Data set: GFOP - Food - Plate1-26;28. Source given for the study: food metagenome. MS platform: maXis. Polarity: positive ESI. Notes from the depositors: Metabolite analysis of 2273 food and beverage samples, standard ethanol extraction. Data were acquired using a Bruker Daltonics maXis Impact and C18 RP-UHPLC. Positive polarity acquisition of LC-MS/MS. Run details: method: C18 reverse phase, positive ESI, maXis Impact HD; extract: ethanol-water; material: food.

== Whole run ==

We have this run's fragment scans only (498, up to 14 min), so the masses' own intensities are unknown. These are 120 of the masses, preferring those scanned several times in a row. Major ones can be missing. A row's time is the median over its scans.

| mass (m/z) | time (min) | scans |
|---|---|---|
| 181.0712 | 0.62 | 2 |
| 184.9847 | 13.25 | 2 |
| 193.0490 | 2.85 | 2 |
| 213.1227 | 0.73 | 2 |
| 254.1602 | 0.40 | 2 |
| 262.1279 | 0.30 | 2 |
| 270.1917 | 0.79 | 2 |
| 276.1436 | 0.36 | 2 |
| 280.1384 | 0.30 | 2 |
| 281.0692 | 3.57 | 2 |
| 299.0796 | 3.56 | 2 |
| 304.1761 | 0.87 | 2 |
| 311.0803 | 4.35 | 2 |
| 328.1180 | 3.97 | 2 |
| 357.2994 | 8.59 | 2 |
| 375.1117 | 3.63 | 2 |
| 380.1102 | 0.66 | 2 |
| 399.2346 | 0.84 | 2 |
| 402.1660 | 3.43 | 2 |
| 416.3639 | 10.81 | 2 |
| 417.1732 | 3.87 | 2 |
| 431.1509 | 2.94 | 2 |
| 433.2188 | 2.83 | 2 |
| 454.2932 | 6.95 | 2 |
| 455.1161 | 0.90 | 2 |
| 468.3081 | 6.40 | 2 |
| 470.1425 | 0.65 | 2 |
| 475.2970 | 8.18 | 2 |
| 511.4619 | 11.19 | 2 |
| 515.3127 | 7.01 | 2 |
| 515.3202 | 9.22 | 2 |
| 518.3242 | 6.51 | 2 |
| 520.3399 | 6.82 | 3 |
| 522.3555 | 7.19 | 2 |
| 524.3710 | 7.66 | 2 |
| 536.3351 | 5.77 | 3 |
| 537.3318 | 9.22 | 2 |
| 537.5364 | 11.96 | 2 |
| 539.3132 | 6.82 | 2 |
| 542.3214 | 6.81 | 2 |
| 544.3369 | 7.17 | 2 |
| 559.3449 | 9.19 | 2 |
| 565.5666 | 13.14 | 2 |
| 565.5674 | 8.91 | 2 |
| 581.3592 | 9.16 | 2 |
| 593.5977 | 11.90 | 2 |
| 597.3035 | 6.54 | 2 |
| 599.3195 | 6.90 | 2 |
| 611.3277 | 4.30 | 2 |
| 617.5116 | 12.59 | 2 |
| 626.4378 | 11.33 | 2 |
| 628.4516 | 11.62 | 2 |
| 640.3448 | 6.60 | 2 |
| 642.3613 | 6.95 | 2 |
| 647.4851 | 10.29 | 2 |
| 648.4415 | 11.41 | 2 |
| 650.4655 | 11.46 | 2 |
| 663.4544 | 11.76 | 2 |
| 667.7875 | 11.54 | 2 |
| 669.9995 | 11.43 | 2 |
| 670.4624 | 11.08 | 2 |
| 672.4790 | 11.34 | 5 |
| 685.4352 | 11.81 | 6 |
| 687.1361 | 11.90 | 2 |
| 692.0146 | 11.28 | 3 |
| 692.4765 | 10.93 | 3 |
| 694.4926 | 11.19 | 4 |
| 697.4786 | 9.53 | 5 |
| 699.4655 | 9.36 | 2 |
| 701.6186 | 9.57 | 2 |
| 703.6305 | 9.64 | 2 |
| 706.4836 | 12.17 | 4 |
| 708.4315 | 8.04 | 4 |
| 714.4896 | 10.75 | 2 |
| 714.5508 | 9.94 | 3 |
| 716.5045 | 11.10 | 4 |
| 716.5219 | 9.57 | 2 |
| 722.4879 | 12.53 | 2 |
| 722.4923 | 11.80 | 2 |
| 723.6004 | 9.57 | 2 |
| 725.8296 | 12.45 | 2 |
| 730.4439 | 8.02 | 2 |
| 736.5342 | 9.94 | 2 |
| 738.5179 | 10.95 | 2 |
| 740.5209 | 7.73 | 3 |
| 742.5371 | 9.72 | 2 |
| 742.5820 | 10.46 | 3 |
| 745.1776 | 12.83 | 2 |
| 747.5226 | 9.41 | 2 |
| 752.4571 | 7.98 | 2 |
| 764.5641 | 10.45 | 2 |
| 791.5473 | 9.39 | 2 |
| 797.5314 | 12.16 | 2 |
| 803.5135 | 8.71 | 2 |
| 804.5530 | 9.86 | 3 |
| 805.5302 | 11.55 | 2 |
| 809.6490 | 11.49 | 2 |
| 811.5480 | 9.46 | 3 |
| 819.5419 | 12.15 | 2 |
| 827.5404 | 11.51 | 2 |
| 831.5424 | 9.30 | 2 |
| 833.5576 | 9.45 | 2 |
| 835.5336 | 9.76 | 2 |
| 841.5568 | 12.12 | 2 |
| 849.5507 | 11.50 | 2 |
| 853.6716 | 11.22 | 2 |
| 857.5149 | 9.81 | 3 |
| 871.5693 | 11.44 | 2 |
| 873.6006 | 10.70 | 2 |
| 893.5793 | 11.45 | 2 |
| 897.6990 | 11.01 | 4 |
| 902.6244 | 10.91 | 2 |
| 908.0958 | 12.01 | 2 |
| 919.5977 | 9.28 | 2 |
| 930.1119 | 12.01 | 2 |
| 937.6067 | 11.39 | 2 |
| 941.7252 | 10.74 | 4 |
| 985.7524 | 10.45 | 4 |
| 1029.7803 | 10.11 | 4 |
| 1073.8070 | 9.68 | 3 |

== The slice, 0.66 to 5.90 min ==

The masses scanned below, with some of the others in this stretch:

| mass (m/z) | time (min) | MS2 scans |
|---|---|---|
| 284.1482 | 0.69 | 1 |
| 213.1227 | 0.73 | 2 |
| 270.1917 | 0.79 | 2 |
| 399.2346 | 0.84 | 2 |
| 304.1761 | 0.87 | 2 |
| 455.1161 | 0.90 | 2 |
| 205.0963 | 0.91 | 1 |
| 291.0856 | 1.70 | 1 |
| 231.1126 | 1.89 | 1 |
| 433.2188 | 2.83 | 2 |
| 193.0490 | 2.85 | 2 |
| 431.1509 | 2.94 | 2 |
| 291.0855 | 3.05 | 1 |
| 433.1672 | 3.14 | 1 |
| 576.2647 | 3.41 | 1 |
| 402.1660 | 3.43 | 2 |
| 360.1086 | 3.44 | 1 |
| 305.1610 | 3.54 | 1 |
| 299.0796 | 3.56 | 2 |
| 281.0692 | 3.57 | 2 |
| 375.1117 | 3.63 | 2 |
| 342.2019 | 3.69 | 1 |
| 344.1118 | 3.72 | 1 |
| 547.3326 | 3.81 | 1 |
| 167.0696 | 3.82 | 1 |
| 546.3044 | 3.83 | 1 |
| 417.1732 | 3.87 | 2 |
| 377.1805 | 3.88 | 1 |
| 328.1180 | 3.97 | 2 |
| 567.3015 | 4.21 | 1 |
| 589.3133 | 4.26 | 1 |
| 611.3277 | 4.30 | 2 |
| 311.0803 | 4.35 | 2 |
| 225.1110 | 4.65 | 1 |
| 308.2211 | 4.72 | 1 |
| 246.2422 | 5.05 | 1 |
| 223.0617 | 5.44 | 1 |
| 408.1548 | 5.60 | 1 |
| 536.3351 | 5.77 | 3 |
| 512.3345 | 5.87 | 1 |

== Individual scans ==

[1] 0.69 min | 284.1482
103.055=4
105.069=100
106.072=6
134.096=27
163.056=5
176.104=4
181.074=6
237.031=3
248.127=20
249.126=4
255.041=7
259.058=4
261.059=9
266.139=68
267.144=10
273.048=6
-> C14H22NO5+; most likely C14H21NO5 as [M+H]+. No structure assigned. Confidence 0.99.
Annotated peaks: 266.139 = C14H20NO4+; 248.127 = C14H18NO3+; 134.096 = C9H12N+; 105.069 = C8H9+

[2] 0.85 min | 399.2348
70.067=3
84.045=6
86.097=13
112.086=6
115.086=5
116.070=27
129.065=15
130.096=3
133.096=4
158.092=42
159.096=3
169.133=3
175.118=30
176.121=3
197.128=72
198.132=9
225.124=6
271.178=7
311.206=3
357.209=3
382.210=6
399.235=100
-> C17H31N6O5+; most likely C17H30N6O5 as [M+H]+. No structure assigned. Confidence 0.98. Class: Polypeptides.
Annotated peaks: 399.235 = precursor; 311.206 = C15H27N4O3+; 225.124 = C11H17N2O3+; 197.128 = C10H17N2O2+; 175.118 = C6H15N4O2+; 158.092 = C6H12N3O2+; 133.096 = C5H13N2O2+; 129.065 = C5H9N2O2+; 116.070 = C5H10NO2+; 115.086 = C5H11N2O+; 112.086 = C5H10N3+; 86.097 = C5H12N+; 84.045 = C4H6NO+
Possible structures for C17H30N6O5 [M+H]+ (probability): CC(C)CC(NC(=O)C1CCC(=O)N1)C(=O)NC(CCCN=C(N)N)C(=O)O 0.45; Pyroglutamylisoleucylarginine, CCC(C)C(NC(=O)C1CCC(=O)N1)C(=O)NC(CCCN=C(N)N)C(=O)O 0.12; not listed 0.43

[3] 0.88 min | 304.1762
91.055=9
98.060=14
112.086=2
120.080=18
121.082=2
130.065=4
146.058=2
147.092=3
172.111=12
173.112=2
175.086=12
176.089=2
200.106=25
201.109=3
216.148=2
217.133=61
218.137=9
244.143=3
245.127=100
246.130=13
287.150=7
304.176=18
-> Likely N=C(N)NCCCC1NC(=O)C(Cc2ccccc2)NC1=O or a close isomer (C15H21N5O2, [M+H]+). Confidence 0.79.
Annotated peaks: 304.176 = precursor; 287.150 = C15H19N4O2+; 245.127 = C14H17N2O2+; 217.133 = C13H17N2O+; 200.106 = C13H14NO+; 175.086 = C10H11N2O+; 172.111 = C12H14N+; 130.065 = C9H8N+; 120.080 = C8H10N+; 98.060 = C5H8NO+; 91.055 = C7H7+

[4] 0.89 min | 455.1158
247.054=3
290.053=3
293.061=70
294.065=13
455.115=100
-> C18H24NaO12+; most likely C18H24O12 as [M+Na]+. No structure assigned. Confidence 0.88.
Annotated peaks: 455.115 = precursor; 293.061 = C12H14NaO7+
Possible structures for C18H24O12 [M+Na]+ (probability): Griselinoside, COC(=O)C1=COC(OC2OC(CO)C(O)C(O)C2O)C2C(C(=O)OC)CC(=O)C12 0.31; Asperulosidic acid, CC(=O)OCC1=CC(O)C2C(C(=O)O)=COC(OC3OC(CO)C(O)C(O)C3O)C12 0.06; not listed 0.63

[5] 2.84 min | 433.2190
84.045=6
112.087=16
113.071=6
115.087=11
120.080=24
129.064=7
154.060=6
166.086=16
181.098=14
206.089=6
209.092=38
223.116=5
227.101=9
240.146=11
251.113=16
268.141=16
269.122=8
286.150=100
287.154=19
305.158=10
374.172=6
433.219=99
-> C20H29N6O5+; most likely C20H28N6O5 as [M+H]+. No structure assigned. Confidence 0.97.
Annotated peaks: 433.219 = precursor; 374.172 = C19H24N3O5+; 286.150 = C11H20N5O4+; 268.141 = C11H18N5O3+; 251.113 = C11H15N4O3+; 240.146 = C10H18N5O2+; 227.101 = C10H15N2O4+; 209.092 = C10H13N2O3+; 166.086 = C9H12NO2+; 154.060 = C6H8N3O2+; 120.080 = C8H10N+; 115.087 = C5H11N2O+; 113.071 = C5H9N2O+; 112.087 = C5H10N3+; 84.045 = C4H6NO+
Possible structures (probability): N=C(N)NCCCC(NC(=O)C1CCC(=O)N1)C(=O)NC(Cc1ccccc1)C(=O)O as [M+H]+ (in silico) 0.14; Glu-Arg-Phe, NC(N)=NCCCC(NC(=O)C(N)CCC(=O)O)C(=O)NC(Cc1ccccc1)C(=O)O as [M+H-H2O]+ 0.04; not listed 0.82

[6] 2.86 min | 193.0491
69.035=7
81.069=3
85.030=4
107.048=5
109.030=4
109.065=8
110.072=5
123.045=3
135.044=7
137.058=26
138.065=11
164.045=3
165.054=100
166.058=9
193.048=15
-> C10H9O4+; most likely C10H8O4 as [M+H]+. No structure assigned. A better scan would help confirm this. Confidence 0.71.
Annotated peaks: 193.048 = precursor; 165.054 = C9H9O3+; 137.058 = C8H9O2+; 135.044 = C8H7O2+; 109.065 = C7H9O+; 107.048 = C7H7O+

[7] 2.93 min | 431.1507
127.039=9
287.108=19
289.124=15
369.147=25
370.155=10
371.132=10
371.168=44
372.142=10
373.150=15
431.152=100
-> C17H28NaO11+; most likely C17H28O11 as [M+Na]+. No structure assigned. A better scan would help confirm this. Confidence 0.91.
Annotated peaks: 431.152 = precursor; 373.150 = C17H25O9+; 372.142 = C17H24O9+•; 371.132 = C17H23O9+; 289.124 = C11H22NaO7+; 127.039 = C6H7O3+

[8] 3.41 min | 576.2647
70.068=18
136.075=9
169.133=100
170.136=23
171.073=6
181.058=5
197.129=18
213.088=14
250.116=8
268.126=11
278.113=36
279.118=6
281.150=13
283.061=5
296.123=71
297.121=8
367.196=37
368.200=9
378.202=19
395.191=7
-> C27H38N5O9+; most likely C27H37N5O9 as [M+H]+. No structure assigned. Confidence 0.77.
Annotated peaks: 395.191 = C18H27N4O6+; 378.202 = C19H28N3O5+; 296.123 = C13H18N3O5+; 281.150 = C14H21N2O4+; 278.113 = C13H16N3O4+; 169.133 = C9H17N2O+; 136.075 = C8H10NO+
Possible structures for C27H37N5O9 [M+H]+ (probability): CC(C)C(NC(=O)C1CCCN1C(=O)C(CO)NC(=O)C1CCC(=O)N1)C(=O)NC(Cc1ccc(O)cc1)C(=O)O (in silico) 0.11; not listed 0.89

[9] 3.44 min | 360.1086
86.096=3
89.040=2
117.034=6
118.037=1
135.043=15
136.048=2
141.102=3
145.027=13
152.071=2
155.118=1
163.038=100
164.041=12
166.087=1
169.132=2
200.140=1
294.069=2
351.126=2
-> [M+H]+, C18H17NO7, O=C(CCc1ccc(O)c(O)c1)N=C(Cc1ccc(O)c(O)c1)C(=O)O, 3-(3,4-dihydroxyphenyl)-2-[[(E)-3-(3,4-dihydroxyphenyl)prop-2-enoyl]amino]propanoic acid [level 2] Could also be Clovamide (O=C(C=Cc1ccc(O)c(O)c1)NC(Cc1ccc(O)c(O)c1)C(=O)O).
Annotated peaks: 163.038 = C9H7O3+; 152.071 = C8H10NO2+; 135.043 = C8H7O2+

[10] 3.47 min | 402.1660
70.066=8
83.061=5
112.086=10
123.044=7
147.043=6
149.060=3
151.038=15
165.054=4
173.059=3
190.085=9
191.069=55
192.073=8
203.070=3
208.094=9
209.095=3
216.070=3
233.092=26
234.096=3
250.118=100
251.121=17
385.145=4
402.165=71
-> C20H24N3O6+; most likely C20H23N3O6 as [M+H]+. No structure assigned. Confidence 0.79.
Annotated peaks: 402.165 = precursor; 250.118 = C12H16N3O3+; 233.092 = C12H13N2O3+; 191.069 = C11H11O3+; 151.038 = C8H7O3+; 147.043 = C9H7O2+; 123.044 = C7H7O2+; 112.086 = C5H10N3+

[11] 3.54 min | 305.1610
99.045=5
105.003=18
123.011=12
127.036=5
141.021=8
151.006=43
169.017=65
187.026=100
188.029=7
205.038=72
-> The ion is C15H21N4O3+. A better scan would help confirm this. Some main peaks are unassigned, so the spectrum may be mixed.

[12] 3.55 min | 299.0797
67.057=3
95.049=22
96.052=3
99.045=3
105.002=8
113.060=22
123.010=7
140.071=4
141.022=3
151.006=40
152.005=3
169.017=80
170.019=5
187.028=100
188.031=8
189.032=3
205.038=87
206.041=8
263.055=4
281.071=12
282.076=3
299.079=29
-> Reads as calcium adduct ion (CaC12H19O6+). Confidence 0.54.

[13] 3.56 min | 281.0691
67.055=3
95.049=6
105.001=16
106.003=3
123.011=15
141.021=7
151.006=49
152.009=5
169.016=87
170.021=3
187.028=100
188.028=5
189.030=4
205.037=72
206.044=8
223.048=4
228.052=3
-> Reads as calcium adduct ion (CaC12H17O5+). Confidence 0.72.

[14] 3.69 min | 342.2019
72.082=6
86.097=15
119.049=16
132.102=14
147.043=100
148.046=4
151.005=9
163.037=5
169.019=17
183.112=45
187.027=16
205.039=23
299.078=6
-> C16H28N3O5+; most likely C16H27N3O5 as [M+H]+. No structure assigned. A better scan would help confirm this. Confidence 0.77.
Annotated peaks: 183.112 = C9H15N2O2+; 147.043 = C9H7O2+; 132.102 = C6H14NO2+; 119.049 = C8H7O+; 86.097 = C5H12N+
Possible structures for C16H27N3O5 [M+H]+ (probability): CC(C)CC(NC(=O)C(NC(=O)C1CCC(=O)N1)C(C)C)C(=O)O (in silico) 0.08; CCC(C)C(NC(=O)C(NC(=O)C1CCC(=O)N1)C(C)C)C(=O)O (in silico) 0.04; not listed 0.88

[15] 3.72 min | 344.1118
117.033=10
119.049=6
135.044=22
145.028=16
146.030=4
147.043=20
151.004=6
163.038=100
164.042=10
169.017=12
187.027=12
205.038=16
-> C18H18NO6+; most likely C18H17NO6 as [M+H]+. No structure assigned. Confidence 0.73.
Annotated peaks: 163.038 = C9H7O3+; 147.043 = C9H7O2+; 145.028 = C9H5O2+; 135.044 = C8H7O2+; 119.049 = C8H7O+; 117.033 = C8H5O+
Possible structures for C18H17NO6 [M+H]+ (probability): O=C(C=Cc1ccc(O)c(O)c1)NC(Cc1ccc(O)cc1)C(=O)O 0.35; not listed 0.65

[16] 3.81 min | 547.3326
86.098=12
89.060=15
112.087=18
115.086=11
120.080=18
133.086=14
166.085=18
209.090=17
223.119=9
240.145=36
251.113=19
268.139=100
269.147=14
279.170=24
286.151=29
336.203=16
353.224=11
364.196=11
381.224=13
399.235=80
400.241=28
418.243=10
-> By mass alone: 133.086 C6H13O3+, 120.080 C8H10N+, 115.086 C5H11N2O+. No confident formula. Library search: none.

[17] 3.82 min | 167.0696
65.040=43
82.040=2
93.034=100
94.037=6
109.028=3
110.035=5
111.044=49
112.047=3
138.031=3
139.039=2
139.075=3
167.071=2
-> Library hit: 3-Ethoxy-4-hydroxybenzaldehyde; C9H10O3; [M+H]+; CCOc1cc(C=O)ccc1O.
Annotated peaks: 167.071 = precursor; 139.075 = C8H11O2+; 139.039 = C7H7O3+; 111.044 = C6H7O2+; 93.034 = C6H5O+

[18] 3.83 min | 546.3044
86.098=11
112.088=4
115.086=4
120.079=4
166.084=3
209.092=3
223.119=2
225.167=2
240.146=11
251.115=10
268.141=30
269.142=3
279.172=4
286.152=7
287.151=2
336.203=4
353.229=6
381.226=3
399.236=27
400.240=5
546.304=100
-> C26H40N7O6+; most likely C26H39N7O6 as [M+H]+. No structure assigned. Confidence 0.97.
Annotated peaks: 546.304 = precursor; 353.229 = C16H29N6O3+; 336.203 = C16H26N5O3+; 287.151 = C15H19N4O2+; 279.172 = C18H21N3+•; 240.146 = C10H18N5O2+; 225.167 = C6H21N6O3+; 209.092 = C10H13N2O3+; 115.086 = C5H11N2O+
Possible structures for C26H39N7O6 [M+H]+ (probability): CC(C)CC(NC(=O)C(CCCNC(=N)N)NC(=O)C1CCC(=O)N1)C(=O)NC(Cc1ccccc1)C(=O)O (in silico) 0.09; CCC(C)C(NC(=O)C(CCCNC(=N)N)NC(=O)C1CCC(=O)N1)C(=O)NC(Cc1ccccc1)C(=O)O (in silico) 0.08; not listed 0.83

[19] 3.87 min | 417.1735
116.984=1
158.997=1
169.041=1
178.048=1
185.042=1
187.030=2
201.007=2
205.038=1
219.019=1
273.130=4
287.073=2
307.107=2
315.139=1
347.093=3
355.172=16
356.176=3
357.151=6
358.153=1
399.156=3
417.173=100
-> [M+Na]+ of C17H30O10; a weak lead is CCCC(C)OC1OC(COC(=O)CC(C)(O)CC(=O)O)C(O)C(O)C1O or something close to it. Confidence 0.60.
Annotated peaks: 417.173 = precursor; 357.151 = C15H26NaO8+; 355.172 = C16H28NaO7+; 347.093 = C12H20NaO10+; 287.073 = C10H16NaO8+; 273.130 = C11H22NaO6+; 185.042 = C6H10NaO5+

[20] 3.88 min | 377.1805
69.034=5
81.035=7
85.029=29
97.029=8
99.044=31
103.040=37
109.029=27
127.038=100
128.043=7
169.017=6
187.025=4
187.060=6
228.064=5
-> The ion is C17H29O9+. Confidence 0.93.
Annotated peaks: 187.060 = C8H11O5+; 127.038 = C6H7O3+; 109.029 = C6H5O2+; 103.040 = C4H7O3+; 99.044 = C5H7O2+; 97.029 = C5H5O2+; 85.029 = C4H5O2+; 69.034 = C4H5O+
Possible structures for C17H30O10 [M+H-H2O]+ (probability): CCCC(C)OC1OC(COC(=O)CC(C)(O)CC(=O)O)C(O)C(O)C1O 0.11; not listed 0.89

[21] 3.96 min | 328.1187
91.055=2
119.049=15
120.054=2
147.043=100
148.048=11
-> [M+H]+, C18H17NO5, O=C(O)C(Cc1ccc(O)cc1)N=C(O)C=Cc1ccc(O)cc1, N-Coumaroyltyrosine [level 2] The spectrum does not separate it from O=C(CCc1ccc(O)cc1)N=C(Cc1ccc(O)cc1)C(=O)O.
Annotated peaks: 147.043 = C9H7O2+; 119.049 = C8H7O+; 91.055 = C7H7+

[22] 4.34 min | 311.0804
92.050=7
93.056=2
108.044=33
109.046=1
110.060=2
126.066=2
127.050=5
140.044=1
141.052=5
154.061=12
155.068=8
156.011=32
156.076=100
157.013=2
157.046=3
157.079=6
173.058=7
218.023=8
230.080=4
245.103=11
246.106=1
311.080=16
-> Likely Sulfadimethoxine, COc1cc(NS(=O)(=O)c2ccc(N)cc2)nc(OC)n1 (C12H14N4O4S, [M+H]+). Confidence 0.79. Class: Benzene and substituted derivatives.
Annotated peaks: 311.080 = precursor; 245.103 = C12H13N4O2+; 218.023 = C6H8N3O4S+ (piece *S(=O)(=O)Nc1cc(OC)nc(OC)n1); 156.076 = C6H10N3O2+ (piece *Nc1cc(OC)nc(OC)n1); 156.011 = C6H6NO2S+ (piece *S(=O)(=O)c1ccc(N)cc1); 154.061 = C6H8N3O2+ (piece *Nc1cc(OC)nc(OC)n1); 127.050 = C5H7N2O2+; 108.044 = C6H6NO+; 92.050 = C6H6N+ (piece *c1ccc(N)cc1)
Possible structures for C12H14N4O4S [M+H]+ (probability): Sulfadimethoxine, COc1cc(NS(=O)(=O)c2ccc(N)cc2)nc(OC)n1 0.79; sulphamoprine, COc1cc(OC)nc(NS(=O)(=O)c2ccc(N)cc2)n1 0.09; Sulfadoxine, COc1ncnc(NS(=O)(=O)c2ccc(N)cc2)c1OC 0.05; not listed 0.07

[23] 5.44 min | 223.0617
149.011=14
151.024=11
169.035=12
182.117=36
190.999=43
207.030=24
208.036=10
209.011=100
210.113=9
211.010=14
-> Reads as iron adduct ion (FeC7H19O4+). A better scan would help confirm this. Confidence 0.76.

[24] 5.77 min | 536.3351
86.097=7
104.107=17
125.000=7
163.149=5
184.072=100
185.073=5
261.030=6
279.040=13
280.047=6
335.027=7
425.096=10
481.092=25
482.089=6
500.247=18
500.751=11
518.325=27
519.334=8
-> Probably PC 18:1, C26H50NO8P, as [M+H]+. Confidence 0.81.
Annotated peaks: 518.325 = C26H49NO7P+; 184.072 = C5H15NO4P+; 163.149 = C12H19+; 125.000 = C2H6O4P+; 104.107 = C5H14NO+; 86.097 = C5H12N+

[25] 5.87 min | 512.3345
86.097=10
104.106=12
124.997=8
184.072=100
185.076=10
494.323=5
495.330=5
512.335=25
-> A weak lead: LPC 16:0;O, C24H50NO8P, [M+H]+. Confidence 0.96.
Annotated peaks: 512.335 = precursor; 494.323 = C24H49NO7P+; 184.072 = C5H15NO4P+; 104.106 = C5H14NO+; 86.097 = C5H12N+

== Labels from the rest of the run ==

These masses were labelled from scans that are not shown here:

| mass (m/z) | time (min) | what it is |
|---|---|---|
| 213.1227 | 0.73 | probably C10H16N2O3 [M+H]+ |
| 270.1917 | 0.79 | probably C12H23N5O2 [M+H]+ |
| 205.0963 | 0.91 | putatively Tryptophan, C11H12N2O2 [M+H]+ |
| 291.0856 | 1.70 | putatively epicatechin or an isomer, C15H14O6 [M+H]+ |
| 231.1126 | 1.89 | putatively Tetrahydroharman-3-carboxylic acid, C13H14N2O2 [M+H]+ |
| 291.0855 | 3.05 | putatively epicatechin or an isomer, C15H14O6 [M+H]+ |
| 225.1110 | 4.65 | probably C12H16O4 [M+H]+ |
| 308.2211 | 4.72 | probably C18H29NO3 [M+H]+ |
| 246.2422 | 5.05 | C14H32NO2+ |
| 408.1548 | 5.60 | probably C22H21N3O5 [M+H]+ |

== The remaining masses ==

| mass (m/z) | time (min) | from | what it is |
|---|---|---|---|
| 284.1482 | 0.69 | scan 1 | probably C14H21NO5 [M+H]+ |
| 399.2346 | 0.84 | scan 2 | probably C17H30N6O5 [M+H]+ |
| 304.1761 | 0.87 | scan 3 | likely N=C(N)NCCCC1NC(=O)C(Cc2ccccc2)NC1=O or an isomer, C15H21N5O2 [M+H]+ |
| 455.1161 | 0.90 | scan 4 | probably C18H24O12 [M+Na]+ |
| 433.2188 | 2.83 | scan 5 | probably C20H28N6O5 [M+H]+ |
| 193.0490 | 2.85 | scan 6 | probably C10H8O4 [M+H]+ |
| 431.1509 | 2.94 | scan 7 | probably C17H28O11 [M+Na]+ |
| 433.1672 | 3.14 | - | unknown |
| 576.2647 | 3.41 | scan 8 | probably C27H37N5O9 [M+H]+ |
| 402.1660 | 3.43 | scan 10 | probably C20H23N3O6 [M+H]+ |
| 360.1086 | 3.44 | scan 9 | putatively 3-(3,4-dihydroxyphenyl)-2-[[(E)-3-(3,4-dihydroxyphenyl)prop-2-enoyl]amino]propanoic acid or an isomer, C18H17NO7 [M+H]+ |
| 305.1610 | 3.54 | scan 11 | probably C15H21N4O3+ (the spectrum may be mixed) |
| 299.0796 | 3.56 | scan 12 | probably a calcium adduct ion |
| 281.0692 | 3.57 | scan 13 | probably a calcium adduct ion |
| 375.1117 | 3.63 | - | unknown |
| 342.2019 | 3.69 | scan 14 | probably C16H27N3O5 [M+H]+ |
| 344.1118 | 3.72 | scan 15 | probably C18H17NO6 [M+H]+ |
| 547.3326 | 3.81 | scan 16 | unknown |
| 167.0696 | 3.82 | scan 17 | putatively 3-Ethoxy-4-hydroxybenzaldehyde, C9H10O3 [M+H]+ |
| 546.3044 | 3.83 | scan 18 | probably C26H39N7O6 [M+H]+ |
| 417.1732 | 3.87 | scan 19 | tentatively CCCC(C)OC1OC(COC(=O)CC(C)(O)CC(=O)O)C(O)C(O)C1O or an isomer, C17H30O10 [M+Na]+ |
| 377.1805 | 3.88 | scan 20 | C17H29O9+ |
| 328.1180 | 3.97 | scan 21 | putatively N-Coumaroyltyrosine or an isomer, C18H17NO5 [M+H]+ |
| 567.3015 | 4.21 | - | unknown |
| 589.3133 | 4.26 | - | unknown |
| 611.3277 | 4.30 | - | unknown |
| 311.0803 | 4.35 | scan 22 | likely Sulfadimethoxine, C12H14N4O4S [M+H]+, often an added standard |
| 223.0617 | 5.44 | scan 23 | probably an iron adduct ion |
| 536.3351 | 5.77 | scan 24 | likely PC 18:1, C26H50NO8P [M+H]+ |
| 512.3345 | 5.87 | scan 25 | tentatively LPC 16:0;O, C24H50NO8P [M+H]+ |